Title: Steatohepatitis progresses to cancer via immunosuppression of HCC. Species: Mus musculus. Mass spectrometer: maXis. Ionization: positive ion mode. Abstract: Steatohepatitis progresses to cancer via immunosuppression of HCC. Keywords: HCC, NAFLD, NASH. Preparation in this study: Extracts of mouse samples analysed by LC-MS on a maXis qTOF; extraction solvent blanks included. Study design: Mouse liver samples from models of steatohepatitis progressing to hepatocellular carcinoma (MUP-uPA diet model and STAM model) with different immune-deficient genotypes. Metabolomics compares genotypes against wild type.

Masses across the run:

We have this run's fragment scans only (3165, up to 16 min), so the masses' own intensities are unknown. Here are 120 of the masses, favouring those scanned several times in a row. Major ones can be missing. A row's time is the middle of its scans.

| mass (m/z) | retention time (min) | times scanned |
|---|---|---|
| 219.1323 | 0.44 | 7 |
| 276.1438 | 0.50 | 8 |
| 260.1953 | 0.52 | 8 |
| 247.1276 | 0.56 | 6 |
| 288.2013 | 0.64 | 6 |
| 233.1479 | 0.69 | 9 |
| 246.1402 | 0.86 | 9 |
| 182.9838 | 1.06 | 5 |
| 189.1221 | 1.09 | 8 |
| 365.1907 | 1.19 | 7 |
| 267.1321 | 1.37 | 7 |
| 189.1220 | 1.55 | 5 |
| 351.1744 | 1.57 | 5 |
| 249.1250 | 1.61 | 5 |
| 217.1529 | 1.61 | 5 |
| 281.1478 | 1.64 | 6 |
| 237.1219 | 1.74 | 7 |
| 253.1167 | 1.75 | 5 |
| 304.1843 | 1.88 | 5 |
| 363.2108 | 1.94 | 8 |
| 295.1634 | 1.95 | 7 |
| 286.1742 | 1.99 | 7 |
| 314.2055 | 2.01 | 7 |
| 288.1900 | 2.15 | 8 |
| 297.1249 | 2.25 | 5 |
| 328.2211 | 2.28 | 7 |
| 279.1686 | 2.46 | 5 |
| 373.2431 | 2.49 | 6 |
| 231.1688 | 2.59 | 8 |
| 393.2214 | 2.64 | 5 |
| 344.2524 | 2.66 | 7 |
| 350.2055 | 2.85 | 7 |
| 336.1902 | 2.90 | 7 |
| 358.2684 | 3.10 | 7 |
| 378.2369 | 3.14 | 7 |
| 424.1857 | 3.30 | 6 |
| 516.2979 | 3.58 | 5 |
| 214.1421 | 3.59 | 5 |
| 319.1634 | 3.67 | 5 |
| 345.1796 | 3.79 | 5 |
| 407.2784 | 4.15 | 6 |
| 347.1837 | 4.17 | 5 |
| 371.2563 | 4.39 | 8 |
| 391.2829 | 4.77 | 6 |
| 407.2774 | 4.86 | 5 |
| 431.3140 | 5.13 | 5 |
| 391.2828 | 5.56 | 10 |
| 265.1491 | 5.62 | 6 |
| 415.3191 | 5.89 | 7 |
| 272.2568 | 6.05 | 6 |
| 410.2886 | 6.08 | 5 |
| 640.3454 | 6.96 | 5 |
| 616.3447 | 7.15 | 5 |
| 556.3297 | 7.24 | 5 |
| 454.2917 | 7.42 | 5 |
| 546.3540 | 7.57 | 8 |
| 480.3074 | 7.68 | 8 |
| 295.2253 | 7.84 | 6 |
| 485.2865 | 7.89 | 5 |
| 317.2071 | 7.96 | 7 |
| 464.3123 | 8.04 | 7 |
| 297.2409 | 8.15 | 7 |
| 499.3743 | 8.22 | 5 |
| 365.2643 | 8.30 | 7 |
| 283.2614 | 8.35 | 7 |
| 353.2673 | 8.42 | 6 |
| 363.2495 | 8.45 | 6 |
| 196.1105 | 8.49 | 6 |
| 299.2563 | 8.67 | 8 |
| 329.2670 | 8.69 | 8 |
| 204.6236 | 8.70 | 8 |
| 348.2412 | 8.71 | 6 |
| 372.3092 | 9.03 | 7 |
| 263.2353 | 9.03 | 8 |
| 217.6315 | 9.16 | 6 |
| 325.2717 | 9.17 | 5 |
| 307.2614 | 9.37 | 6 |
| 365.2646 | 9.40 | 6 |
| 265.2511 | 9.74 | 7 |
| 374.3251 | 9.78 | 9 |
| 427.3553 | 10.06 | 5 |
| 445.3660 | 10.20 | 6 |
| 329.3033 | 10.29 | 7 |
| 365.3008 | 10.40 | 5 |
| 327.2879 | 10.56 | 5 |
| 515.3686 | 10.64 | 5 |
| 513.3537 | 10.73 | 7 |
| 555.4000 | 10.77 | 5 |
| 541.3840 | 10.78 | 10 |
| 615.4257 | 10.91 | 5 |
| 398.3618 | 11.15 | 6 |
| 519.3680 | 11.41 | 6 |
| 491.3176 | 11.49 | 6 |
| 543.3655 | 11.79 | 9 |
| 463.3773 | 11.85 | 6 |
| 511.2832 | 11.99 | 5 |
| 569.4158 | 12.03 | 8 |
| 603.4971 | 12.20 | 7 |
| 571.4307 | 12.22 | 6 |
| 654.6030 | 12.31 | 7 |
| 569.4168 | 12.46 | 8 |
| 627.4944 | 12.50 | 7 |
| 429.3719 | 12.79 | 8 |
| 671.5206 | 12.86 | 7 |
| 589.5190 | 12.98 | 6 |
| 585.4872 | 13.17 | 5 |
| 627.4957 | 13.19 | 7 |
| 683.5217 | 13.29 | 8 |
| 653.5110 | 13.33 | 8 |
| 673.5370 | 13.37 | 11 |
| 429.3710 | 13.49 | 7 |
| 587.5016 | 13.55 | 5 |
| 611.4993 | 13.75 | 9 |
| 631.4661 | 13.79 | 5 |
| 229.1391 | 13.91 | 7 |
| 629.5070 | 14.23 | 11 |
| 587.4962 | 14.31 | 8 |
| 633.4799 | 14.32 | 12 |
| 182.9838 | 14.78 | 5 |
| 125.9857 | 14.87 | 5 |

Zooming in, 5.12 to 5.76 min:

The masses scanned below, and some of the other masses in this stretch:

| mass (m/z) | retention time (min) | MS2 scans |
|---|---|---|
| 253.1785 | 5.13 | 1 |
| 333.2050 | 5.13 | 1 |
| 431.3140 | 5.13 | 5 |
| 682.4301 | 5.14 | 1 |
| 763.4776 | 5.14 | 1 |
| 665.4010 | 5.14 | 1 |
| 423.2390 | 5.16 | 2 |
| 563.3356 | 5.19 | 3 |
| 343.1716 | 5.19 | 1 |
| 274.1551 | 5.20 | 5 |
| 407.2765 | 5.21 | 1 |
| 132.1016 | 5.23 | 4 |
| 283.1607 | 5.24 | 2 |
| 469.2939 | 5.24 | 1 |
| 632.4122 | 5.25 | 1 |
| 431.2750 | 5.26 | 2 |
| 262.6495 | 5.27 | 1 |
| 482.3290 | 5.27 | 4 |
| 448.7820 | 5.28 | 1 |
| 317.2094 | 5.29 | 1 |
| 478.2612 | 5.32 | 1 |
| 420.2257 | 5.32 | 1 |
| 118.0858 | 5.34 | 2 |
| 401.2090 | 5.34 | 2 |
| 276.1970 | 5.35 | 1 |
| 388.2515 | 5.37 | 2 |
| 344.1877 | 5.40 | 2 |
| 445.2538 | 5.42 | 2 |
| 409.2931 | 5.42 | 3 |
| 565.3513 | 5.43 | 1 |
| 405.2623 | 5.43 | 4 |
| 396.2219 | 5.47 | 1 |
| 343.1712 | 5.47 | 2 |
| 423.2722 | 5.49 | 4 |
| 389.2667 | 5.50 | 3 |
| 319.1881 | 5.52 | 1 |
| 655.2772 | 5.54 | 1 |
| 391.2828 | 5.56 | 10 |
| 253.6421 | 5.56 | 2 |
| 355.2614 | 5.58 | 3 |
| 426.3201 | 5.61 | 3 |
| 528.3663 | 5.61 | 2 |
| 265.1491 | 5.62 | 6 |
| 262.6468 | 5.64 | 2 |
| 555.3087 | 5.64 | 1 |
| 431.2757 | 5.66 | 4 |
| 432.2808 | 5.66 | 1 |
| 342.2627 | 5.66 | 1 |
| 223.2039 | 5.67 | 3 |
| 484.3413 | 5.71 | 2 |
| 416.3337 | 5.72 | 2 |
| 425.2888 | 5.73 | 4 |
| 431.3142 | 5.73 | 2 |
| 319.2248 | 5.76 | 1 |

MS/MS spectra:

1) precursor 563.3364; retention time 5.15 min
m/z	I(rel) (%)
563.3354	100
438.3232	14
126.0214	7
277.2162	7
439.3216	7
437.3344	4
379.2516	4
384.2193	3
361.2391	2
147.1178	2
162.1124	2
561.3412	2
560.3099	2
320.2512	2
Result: Tentative composition C27H51N2O8S+. This scan alone may not settle the call. (p = 0.64).
Possible structures for C27H50N2O8S [M+H]+ (probability): C[N+](C)(C)CC(CC(=O)[O-])OC(=O)CCCCCCCC=CCCCCCCCC(=O)NCCS(=O)(=O)O (in silico) (10%) | none of these (90%)
Fragment ions: 126.0214: C2H8NO3S+ | 162.1124: C7H16NO3+ | 320.2512: C21H36S+• | 361.2391: C19H37O4S+ | 379.2516: C19H39O5S+ | 384.2193: C20H34NO4S+ | 437.3344: C25H45N2O4+ | 438.3232: C22H48NO5S+ | 563.3354: C27H51N2O8S+ (precursor)

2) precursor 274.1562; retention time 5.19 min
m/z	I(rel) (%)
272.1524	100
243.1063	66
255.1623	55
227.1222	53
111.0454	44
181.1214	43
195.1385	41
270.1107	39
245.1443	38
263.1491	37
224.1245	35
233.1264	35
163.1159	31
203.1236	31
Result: Unknown.

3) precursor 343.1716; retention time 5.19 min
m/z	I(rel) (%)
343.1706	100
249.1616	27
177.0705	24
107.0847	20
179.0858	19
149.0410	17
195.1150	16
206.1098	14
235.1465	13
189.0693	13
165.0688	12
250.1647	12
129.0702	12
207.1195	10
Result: By mass alone: 129.0702 C10H9+, 107.0847 C8H11+. Ranked ion formulas (unconfirmed): C21H27O2S+ 0.26.

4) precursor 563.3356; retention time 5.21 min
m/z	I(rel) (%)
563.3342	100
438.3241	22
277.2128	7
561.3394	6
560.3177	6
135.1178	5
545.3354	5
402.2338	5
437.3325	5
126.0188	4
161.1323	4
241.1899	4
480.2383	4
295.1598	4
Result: Tentative composition C27H51N2O8S+. This scan alone may not settle the call. (p = 0.52).
Fragment ions: 126.0188: C5H4NO3+ | 161.1323: C12H17+ | 241.1899: C13H25N2O2+ | 277.2128: C13H29N2O4+ | 402.2338: C19H34N2O7+• | 438.3241: C22H48NO5S+ | 563.3342: C27H51N2O8S+ (precursor)

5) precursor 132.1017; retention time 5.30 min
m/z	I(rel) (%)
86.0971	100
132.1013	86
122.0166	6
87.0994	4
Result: Ion C6H14NO2+, likely [M+H]+ of C6H13NO2; structure open. (p = 0.95). Likely class: Carboxylic acids and derivatives.
Fragment ions: 86.0971: C5H12N+ | 132.1013: C6H14NO2+ (precursor)

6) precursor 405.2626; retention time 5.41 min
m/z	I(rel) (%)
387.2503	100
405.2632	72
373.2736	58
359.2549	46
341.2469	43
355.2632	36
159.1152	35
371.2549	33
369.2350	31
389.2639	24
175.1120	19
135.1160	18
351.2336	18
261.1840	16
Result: The ion is C24H37O5+. (p = 0.97). Likely class: Steroids and steroid derivatives.
Fragment ions: 135.1160: C10H15+ | 159.1152: C12H15+ | 175.1120: C12H15O+ | 261.1840: C17H25O2+ | 341.2469: C23H33O2+ | 359.2549: C23H35O3+ | 387.2503: C24H35O4+ | 405.2632: C24H37O5+ (precursor)

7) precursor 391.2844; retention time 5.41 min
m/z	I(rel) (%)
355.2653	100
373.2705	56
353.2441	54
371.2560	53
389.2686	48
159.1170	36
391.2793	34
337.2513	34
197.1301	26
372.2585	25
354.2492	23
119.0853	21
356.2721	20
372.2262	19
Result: Tentative composition C24H39O4+.

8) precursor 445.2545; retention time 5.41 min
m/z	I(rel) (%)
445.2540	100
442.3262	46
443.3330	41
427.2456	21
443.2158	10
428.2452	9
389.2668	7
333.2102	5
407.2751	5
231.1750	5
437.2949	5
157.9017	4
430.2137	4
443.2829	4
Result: Tentative composition C24H38NaO6+.

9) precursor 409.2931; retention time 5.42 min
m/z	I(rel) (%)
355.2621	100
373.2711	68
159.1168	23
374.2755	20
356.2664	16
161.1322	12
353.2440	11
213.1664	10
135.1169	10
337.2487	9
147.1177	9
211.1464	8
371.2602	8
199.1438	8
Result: [M+H]+ of C24H40O5; probably Muricholic acid, CC(CCC(=O)O)C1CCC2C3C(O)C(O)C4CC(O)CCC4(C)C3CCC12C or a near isomer. (p = 0.77).
Possible structures for C24H40O5 [M+H]+ (probability): Muricholic acid, CC(CCC(=O)O)C1CCC2C3C(O)C(O)C4CC(O)CCC4(C)C3CCC12C (17%) | 3alpha,11beta,12beta-Trihydroxy-5beta-cholan-24-oic Acid, CC(CCC(=O)O)C1CCC2C3CCC4CC(O)CCC4(C)C3C(O)C(O)C12C (4%) | 3beta,5alpha,6beta-Trihydroxycholan-24-oic Acid, CC(CCC(=O)O)C1CCC2C3CC(O)C4(O)CC(O)CCC4(C)C3CCC12C (3%) | none of these (76%)
Fragment ions: 135.1169: C10H15+ | 159.1168: C12H15+ | 161.1322: C12H17+ | 211.1464: C16H19+ | 337.2487: C24H33O+ | 355.2621: C24H35O2+ | 373.2711: C24H37O3+

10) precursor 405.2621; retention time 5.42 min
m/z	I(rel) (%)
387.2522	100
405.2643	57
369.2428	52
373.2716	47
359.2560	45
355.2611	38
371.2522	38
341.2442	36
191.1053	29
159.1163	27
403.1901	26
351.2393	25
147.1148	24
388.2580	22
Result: The ion is C24H37O5+. (p = 0.99).
Fragment ions: 159.1163: C12H15+ | 191.1053: C12H15O2+ | 341.2442: C23H33O2+ | 359.2560: C23H35O3+ | 369.2428: C24H33O3+ | 387.2522: C24H35O4+ | 405.2643: C24H37O5+ (precursor)

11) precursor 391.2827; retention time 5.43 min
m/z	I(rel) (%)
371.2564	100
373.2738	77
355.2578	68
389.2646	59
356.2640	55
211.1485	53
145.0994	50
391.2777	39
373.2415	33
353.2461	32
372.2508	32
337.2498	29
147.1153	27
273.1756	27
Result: The ion is C24H39O4+.

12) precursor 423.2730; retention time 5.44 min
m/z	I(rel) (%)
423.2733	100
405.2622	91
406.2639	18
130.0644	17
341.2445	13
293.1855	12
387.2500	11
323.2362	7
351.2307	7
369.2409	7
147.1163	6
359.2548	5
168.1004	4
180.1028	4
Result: Ion C24H39O6+, likely [M+H]+ of C24H38O6; structure open. (p = 0.88).
Fragment ions: 147.1163: C11H15+ | 323.2362: C23H31O+ | 341.2445: C23H33O2+ | 351.2307: C24H31O2+ | 359.2548: C23H35O3+ | 369.2409: C24H33O3+ | 387.2500: C24H35O4+ | 405.2622: C24H37O5+ | 423.2733: C24H39O6+ (precursor)

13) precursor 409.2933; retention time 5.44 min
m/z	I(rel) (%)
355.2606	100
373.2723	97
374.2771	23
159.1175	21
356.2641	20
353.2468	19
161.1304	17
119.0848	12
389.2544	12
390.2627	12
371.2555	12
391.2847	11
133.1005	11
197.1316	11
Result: The ion is C24H41O5+. (p = 1.00).
Fragment ions: 119.0848: C9H11+ | 133.1005: C10H13+ | 197.1316: C15H17+ | 355.2606: C24H35O2+ | 373.2723: C24H37O3+ | 391.2847: C24H39O4+

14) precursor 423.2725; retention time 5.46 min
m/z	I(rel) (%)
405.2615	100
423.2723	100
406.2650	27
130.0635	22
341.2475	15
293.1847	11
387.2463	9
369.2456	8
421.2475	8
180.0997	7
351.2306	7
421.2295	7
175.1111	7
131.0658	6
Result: The ion is C24H39O6+. This scan alone may not settle the call. (p = 0.97).
Fragment ions: 175.1111: C12H15O+ | 341.2475: C23H33O2+ | 351.2306: C24H31O2+ | 405.2615: C24H37O5+ | 423.2723: C24H39O6+ (precursor)

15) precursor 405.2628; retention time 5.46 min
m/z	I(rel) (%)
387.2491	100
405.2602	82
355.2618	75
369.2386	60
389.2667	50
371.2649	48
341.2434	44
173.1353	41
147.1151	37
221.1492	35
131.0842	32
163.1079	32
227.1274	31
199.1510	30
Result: Elutes with scan 12, and the two masses fit one molecule, C24H38O6, as [M+H]+ there and [M+H-H2O]+ here. The ion is then C24H37O5+.

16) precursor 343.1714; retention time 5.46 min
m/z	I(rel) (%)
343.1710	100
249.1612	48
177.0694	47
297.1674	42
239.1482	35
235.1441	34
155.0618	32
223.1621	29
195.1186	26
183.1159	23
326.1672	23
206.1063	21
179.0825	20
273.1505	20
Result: Losses from the precursor: CH2O2 to 297.1674.

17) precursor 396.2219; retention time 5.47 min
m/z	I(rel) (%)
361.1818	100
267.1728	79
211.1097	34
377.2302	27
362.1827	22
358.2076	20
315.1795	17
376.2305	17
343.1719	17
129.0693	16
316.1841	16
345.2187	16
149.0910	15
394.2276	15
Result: By mass alone: 149.0910 C5H13N2O3+, 129.0693 C10H9+.

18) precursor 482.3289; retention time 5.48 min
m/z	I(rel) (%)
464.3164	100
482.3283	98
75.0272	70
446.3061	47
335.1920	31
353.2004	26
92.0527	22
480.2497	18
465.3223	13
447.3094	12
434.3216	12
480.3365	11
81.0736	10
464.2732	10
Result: [M+H]+ of C27H47NO4S; a weak lead is CSCCNC(=O)CCC(C)C1CCC2C3C(O)C(O)C4CC(O)CCC4(C)C3CCC12C or something close to it. (p = 0.51). Likely class: Steroids and steroid derivatives.
Possible structures for C27H47NO4S [M+H]+ (probability): CSCCNC(=O)CCC(C)C1CCC2C3C(O)C(O)C4CC(O)CCC4(C)C3CCC12C (38%) | CSCCNC1CCC2(C)C(C1)CC(O)C1C2CC(O)C2(C)C(C(C)CCC(=O)O)CCC12 (15%) | CSCCNC(=O)CCC(C)C1CCC2C3C(O)CC4CC(O)CCC4(C)C3CC(O)C12C (3%) | none of these (44%)
Fragment ions: 75.0272: C3H7S+ | 92.0527: C3H10NS+ | 335.1920: C19H29NO2S+• | 353.2004: C19H31NO3S+• | 434.3216: C26H44NO4+ | 446.3061: C27H44NO2S+ | 464.3164: C27H46NO3S+ | 482.3283: C27H48NO4S+ (precursor)

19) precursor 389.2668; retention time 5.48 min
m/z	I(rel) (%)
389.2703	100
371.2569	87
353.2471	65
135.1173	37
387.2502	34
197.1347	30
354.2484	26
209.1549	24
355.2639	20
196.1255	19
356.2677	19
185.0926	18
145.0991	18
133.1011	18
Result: The ion is C24H37O4+.

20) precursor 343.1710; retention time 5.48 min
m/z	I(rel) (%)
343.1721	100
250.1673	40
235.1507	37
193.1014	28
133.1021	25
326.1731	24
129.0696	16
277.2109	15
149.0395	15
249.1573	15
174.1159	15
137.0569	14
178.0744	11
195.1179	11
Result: By mass alone: 129.0696 C10H9+.

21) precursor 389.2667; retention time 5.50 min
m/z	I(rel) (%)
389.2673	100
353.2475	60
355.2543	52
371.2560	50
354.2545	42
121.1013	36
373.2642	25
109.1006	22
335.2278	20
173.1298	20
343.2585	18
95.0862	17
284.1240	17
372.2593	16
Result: The ion is C24H37O4+. May be an in-source fragment.

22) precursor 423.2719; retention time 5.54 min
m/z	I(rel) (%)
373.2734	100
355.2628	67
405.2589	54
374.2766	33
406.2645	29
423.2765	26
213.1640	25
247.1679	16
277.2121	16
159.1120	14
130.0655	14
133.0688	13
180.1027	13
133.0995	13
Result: Tentative composition C24H39O6+.

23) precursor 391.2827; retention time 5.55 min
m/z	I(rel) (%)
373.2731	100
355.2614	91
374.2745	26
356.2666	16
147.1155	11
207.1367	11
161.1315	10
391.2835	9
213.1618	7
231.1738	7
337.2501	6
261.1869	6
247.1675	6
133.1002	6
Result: Tentative: cholic acid (C24H40O5, [M+H-H2O]+), CC(CCC(=O)O)C1CCC2C3C(O)CC4CC(O)CCC4(C)C3CC(O)C12C, or a close isomer. (Lipids and lipid-like molecules > Steroids and steroid derivatives).
Fragment ions: 133.1002: C10H13+ | 147.1155: C11H15+ | 161.1315: C12H17+ | 207.1367: C13H19O2+ | 213.1618: C16H21+ | 247.1675: C16H23O2+ | 337.2501: C24H33O+ | 355.2614: C24H35O2+ | 373.2731: C24H37O3+ | 391.2835: C24H39O4+ (precursor)

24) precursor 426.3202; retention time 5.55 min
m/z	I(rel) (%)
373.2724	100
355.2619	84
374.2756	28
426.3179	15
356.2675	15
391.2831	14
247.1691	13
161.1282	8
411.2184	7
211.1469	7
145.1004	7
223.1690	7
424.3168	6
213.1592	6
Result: Appears at about the same time as scan 23, and the two masses fit one molecule, C24H40O5, as [M+H-H2O]+ there and [M+NH4]+ here. Level 3: C24H40O5 | [M+NH4]+ | cholic acid or isomer | CC(CCC(=O)O)C1CCC2C3C(O)CC4CC(O)CCC4(C)C3CC(O)C12C. Class: Lipids and lipid-like molecules > Steroids and steroid derivatives.
Fragment ions: 145.1004: C11H13+ | 355.2619: C24H35O2+ | 373.2724: C24H37O3+ | 391.2831: C24H39O4+ | 426.3179: C24H44NO5+ (precursor)

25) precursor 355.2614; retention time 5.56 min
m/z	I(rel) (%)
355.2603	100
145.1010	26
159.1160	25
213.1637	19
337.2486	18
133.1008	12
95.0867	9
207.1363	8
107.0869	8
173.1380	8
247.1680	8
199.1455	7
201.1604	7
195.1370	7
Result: The ion is C24H35O2+. (p = 0.99). Likely class: Steroids and steroid derivatives. May be an in-source fragment.
Fragment ions: 133.1008: C10H13+ | 145.1010: C11H13+ | 159.1160: C12H15+ | 195.1370: C12H19O2+ | 207.1363: C13H19O2+ | 213.1637: C16H21+ | 247.1680: C16H23O2+ | 337.2486: C24H33O+ | 355.2603: C24H35O2+ (precursor)

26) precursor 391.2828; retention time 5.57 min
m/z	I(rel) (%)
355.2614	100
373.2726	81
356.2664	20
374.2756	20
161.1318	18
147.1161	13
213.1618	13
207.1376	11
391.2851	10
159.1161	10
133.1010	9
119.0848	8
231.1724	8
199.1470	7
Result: The ion is C24H39O4+. (p = 1.00). Likely class: Steroids and steroid derivatives.
Fragment ions: 119.0848: C9H11+ | 133.1010: C10H13+ | 147.1161: C11H15+ | 159.1161: C12H15+ | 161.1318: C12H17+ | 199.1470: C15H19+ | 207.1376: C13H19O2+ | 213.1618: C16H21+ | 231.1724: C16H23O+ | 355.2614: C24H35O2+ | 373.2726: C24H37O3+ | 391.2851: C24H39O4+ (precursor)

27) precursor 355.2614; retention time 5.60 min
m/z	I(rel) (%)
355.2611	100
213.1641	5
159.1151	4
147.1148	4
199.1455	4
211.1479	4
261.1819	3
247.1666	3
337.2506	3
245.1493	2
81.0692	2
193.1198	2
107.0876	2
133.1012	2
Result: The ion is C24H35O2+. (p = 1.00). Likely class: Steroids and steroid derivatives. May be an in-source fragment.
Fragment ions: 81.0692: C6H9+ | 133.1012: C10H13+ | 159.1151: C12H15+ | 211.1479: C16H19+ | 213.1641: C16H21+ | 247.1666: C16H23O2+ | 261.1819: C17H25O2+ | 337.2506: C24H33O+ | 355.2611: C24H35O2+ (precursor)

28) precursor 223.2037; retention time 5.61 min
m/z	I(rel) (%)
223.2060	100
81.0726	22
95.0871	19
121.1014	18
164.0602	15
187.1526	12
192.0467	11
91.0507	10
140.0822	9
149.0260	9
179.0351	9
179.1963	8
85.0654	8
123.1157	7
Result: Tentative composition C15H27O+. This scan alone may not settle the call.

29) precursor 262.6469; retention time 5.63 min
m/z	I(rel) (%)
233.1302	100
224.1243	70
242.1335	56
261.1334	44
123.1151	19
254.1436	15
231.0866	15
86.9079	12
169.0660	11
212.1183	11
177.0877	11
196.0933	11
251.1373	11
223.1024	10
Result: Unassigned.

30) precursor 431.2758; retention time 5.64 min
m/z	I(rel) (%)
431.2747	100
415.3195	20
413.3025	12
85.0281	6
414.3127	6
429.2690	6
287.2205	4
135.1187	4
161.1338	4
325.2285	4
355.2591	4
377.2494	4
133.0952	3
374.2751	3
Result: Tentative composition C24H40NaO5+. This scan alone may not settle the call.

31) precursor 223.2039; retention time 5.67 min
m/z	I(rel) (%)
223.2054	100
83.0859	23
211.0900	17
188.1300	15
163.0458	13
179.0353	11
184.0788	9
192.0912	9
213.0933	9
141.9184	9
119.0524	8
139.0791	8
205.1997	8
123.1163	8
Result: Tentative composition C15H27O+.

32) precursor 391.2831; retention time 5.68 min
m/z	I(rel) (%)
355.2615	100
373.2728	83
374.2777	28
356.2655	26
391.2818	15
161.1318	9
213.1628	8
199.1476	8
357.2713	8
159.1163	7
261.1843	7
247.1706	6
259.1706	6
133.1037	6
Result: The ion is C24H39O4+. (p = 1.00). Likely class: Steroids and steroid derivatives.
Possible structures (probability): 3beta-Hydroxy-11-oxo-5beta-cholan-24-oic Acid, CC(CCC(=O)O)C1CCC2C3CCC4CC(O)CCC4(C)C3C(=O)CC12C as [M+H]+ (6%) | cholic acid, CC(CCC(=O)O)C1CCC2C3C(O)CC4CC(O)CCC4(C)C3CC(O)C12C as [M+H-H2O]+ (4%) | 3a,7k-chenodeoxy-cholic-acid, CC(CCC(=O)O)C1CCC2C3C(=O)CC4CC(O)CCC4(C)C3CCC12C as [M+H]+ (4%) | none of these (86%)
Fragment ions: 159.1163: C12H15+ | 161.1318: C12H17+ | 199.1476: C15H19+ | 213.1628: C16H21+ | 261.1843: C17H25O2+ | 355.2615: C24H35O2+ | 373.2728: C24H37O3+ | 391.2818: C24H39O4+ (precursor)

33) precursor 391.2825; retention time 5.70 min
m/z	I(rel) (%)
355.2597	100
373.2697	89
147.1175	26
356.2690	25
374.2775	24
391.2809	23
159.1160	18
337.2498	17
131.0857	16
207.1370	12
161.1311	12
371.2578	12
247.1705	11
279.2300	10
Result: The ion is C24H39O4+. (p = 1.00). Likely class: Steroids and steroid derivatives.
Fragment ions: 131.0857: C10H11+ | 159.1160: C12H15+ | 161.1311: C12H17+ | 207.1370: C13H19O2+ | 279.2300: C18H31O2+ | 337.2498: C24H33O+ | 355.2597: C24H35O2+ | 356.2690: C24H36O2+• | 373.2697: C24H37O3+ | 374.2775: C24H38O3+•

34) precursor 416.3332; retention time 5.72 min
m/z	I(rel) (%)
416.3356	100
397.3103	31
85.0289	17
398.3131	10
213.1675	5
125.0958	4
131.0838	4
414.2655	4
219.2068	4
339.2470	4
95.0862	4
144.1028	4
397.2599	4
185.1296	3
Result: [M+H]+ of CAR 16:0;O, C23H45NO5 (rule-based lipid annotation).
Fragment ions: 85.0289: C4H5O2+ | 95.0862: C7H11+ | 125.0958: C8H13O+ | 131.0838: C10H11+ | 416.3356: C23H46NO5+ (precursor)

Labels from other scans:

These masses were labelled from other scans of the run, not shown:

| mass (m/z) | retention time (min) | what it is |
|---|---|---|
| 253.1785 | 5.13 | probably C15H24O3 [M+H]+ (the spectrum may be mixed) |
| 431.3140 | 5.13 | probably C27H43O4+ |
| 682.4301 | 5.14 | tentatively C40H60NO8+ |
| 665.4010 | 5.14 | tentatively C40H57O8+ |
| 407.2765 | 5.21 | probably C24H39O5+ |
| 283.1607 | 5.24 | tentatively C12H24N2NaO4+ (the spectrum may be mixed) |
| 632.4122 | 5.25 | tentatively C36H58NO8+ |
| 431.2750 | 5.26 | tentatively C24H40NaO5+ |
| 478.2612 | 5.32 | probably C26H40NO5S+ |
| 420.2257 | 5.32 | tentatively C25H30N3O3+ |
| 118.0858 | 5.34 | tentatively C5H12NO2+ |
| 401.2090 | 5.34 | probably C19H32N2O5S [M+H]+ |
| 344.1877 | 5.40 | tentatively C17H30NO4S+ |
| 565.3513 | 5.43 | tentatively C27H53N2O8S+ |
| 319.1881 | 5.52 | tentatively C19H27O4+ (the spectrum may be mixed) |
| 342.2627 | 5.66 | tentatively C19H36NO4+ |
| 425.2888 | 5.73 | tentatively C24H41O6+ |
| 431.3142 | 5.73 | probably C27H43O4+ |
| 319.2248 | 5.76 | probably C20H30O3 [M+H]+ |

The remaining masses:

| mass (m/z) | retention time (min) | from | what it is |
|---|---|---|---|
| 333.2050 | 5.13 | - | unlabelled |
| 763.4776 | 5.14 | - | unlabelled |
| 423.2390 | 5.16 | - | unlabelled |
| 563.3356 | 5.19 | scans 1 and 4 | tentatively C27H51N2O8S+ |
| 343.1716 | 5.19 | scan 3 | unlabelled |
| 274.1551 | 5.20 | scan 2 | unlabelled |
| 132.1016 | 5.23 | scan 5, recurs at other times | probably C6H13NO2 [M+H]+ (perhaps background, or a peak's tail) |
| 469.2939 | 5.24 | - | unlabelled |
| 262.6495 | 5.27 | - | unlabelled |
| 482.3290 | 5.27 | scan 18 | tentatively CSCCNC(=O)CCC(C)C1CCC2C3C(O)C(O)C4CC(O)CCC4(C)C3CCC12C or an isomer, C27H47NO4S [M+H]+ |
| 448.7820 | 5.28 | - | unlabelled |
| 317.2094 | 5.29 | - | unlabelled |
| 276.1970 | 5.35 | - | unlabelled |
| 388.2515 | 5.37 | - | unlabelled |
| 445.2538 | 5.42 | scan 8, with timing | probably [M+Na]+ of the molecule that gives 423.2722 (C24H38O6) |
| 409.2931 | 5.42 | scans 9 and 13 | likely Muricholic acid or an isomer, C24H40O5 [M+H]+ |
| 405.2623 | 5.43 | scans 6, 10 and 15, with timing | probably [M+H-H2O]+ of the molecule that gives 423.2722 (C24H38O6) |
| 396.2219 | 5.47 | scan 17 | unlabelled |
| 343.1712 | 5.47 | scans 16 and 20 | unlabelled |
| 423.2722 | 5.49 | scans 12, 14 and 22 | probably C24H38O6 [M+H]+ |
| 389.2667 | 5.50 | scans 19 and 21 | probably C24H37O4+ |
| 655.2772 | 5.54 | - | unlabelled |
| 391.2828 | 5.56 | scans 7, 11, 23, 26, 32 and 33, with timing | probably [M+H-H2O]+ of the molecule that gives 426.3201 (tentatively cholic acid or an isomer) |
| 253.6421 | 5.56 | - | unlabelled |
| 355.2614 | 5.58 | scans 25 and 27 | C24H35O2+ |
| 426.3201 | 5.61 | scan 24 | tentatively cholic acid or an isomer, C24H40O5 [M+NH4]+ |
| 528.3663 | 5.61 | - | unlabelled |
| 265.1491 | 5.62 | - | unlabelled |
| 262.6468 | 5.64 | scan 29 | unlabelled |
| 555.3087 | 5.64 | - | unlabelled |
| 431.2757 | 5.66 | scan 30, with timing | probably [M+Na]+ of the molecule that gives 426.3201 (tentatively cholic acid or an isomer) |
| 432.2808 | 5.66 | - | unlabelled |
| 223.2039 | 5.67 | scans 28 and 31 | tentatively C15H27O+ |
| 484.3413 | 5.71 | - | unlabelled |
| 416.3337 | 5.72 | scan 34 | CAR 16:0;O, C23H45NO5 [M+H]+ |

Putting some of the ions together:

- At 5.49 min, 3 masses probably come from one molecule, C24H38O6: 423.2722 [M+H]+, 445.2538 [M+Na]+ and 405.2623 [M+H-H2O]+.
- At 5.61 min, 3 masses probably come from one molecule, tentatively cholic acid or an isomer (C24H40O5): 426.3201 [M+NH4]+, 431.2757 [M+Na]+ and 391.2828 [M+H-H2O]+.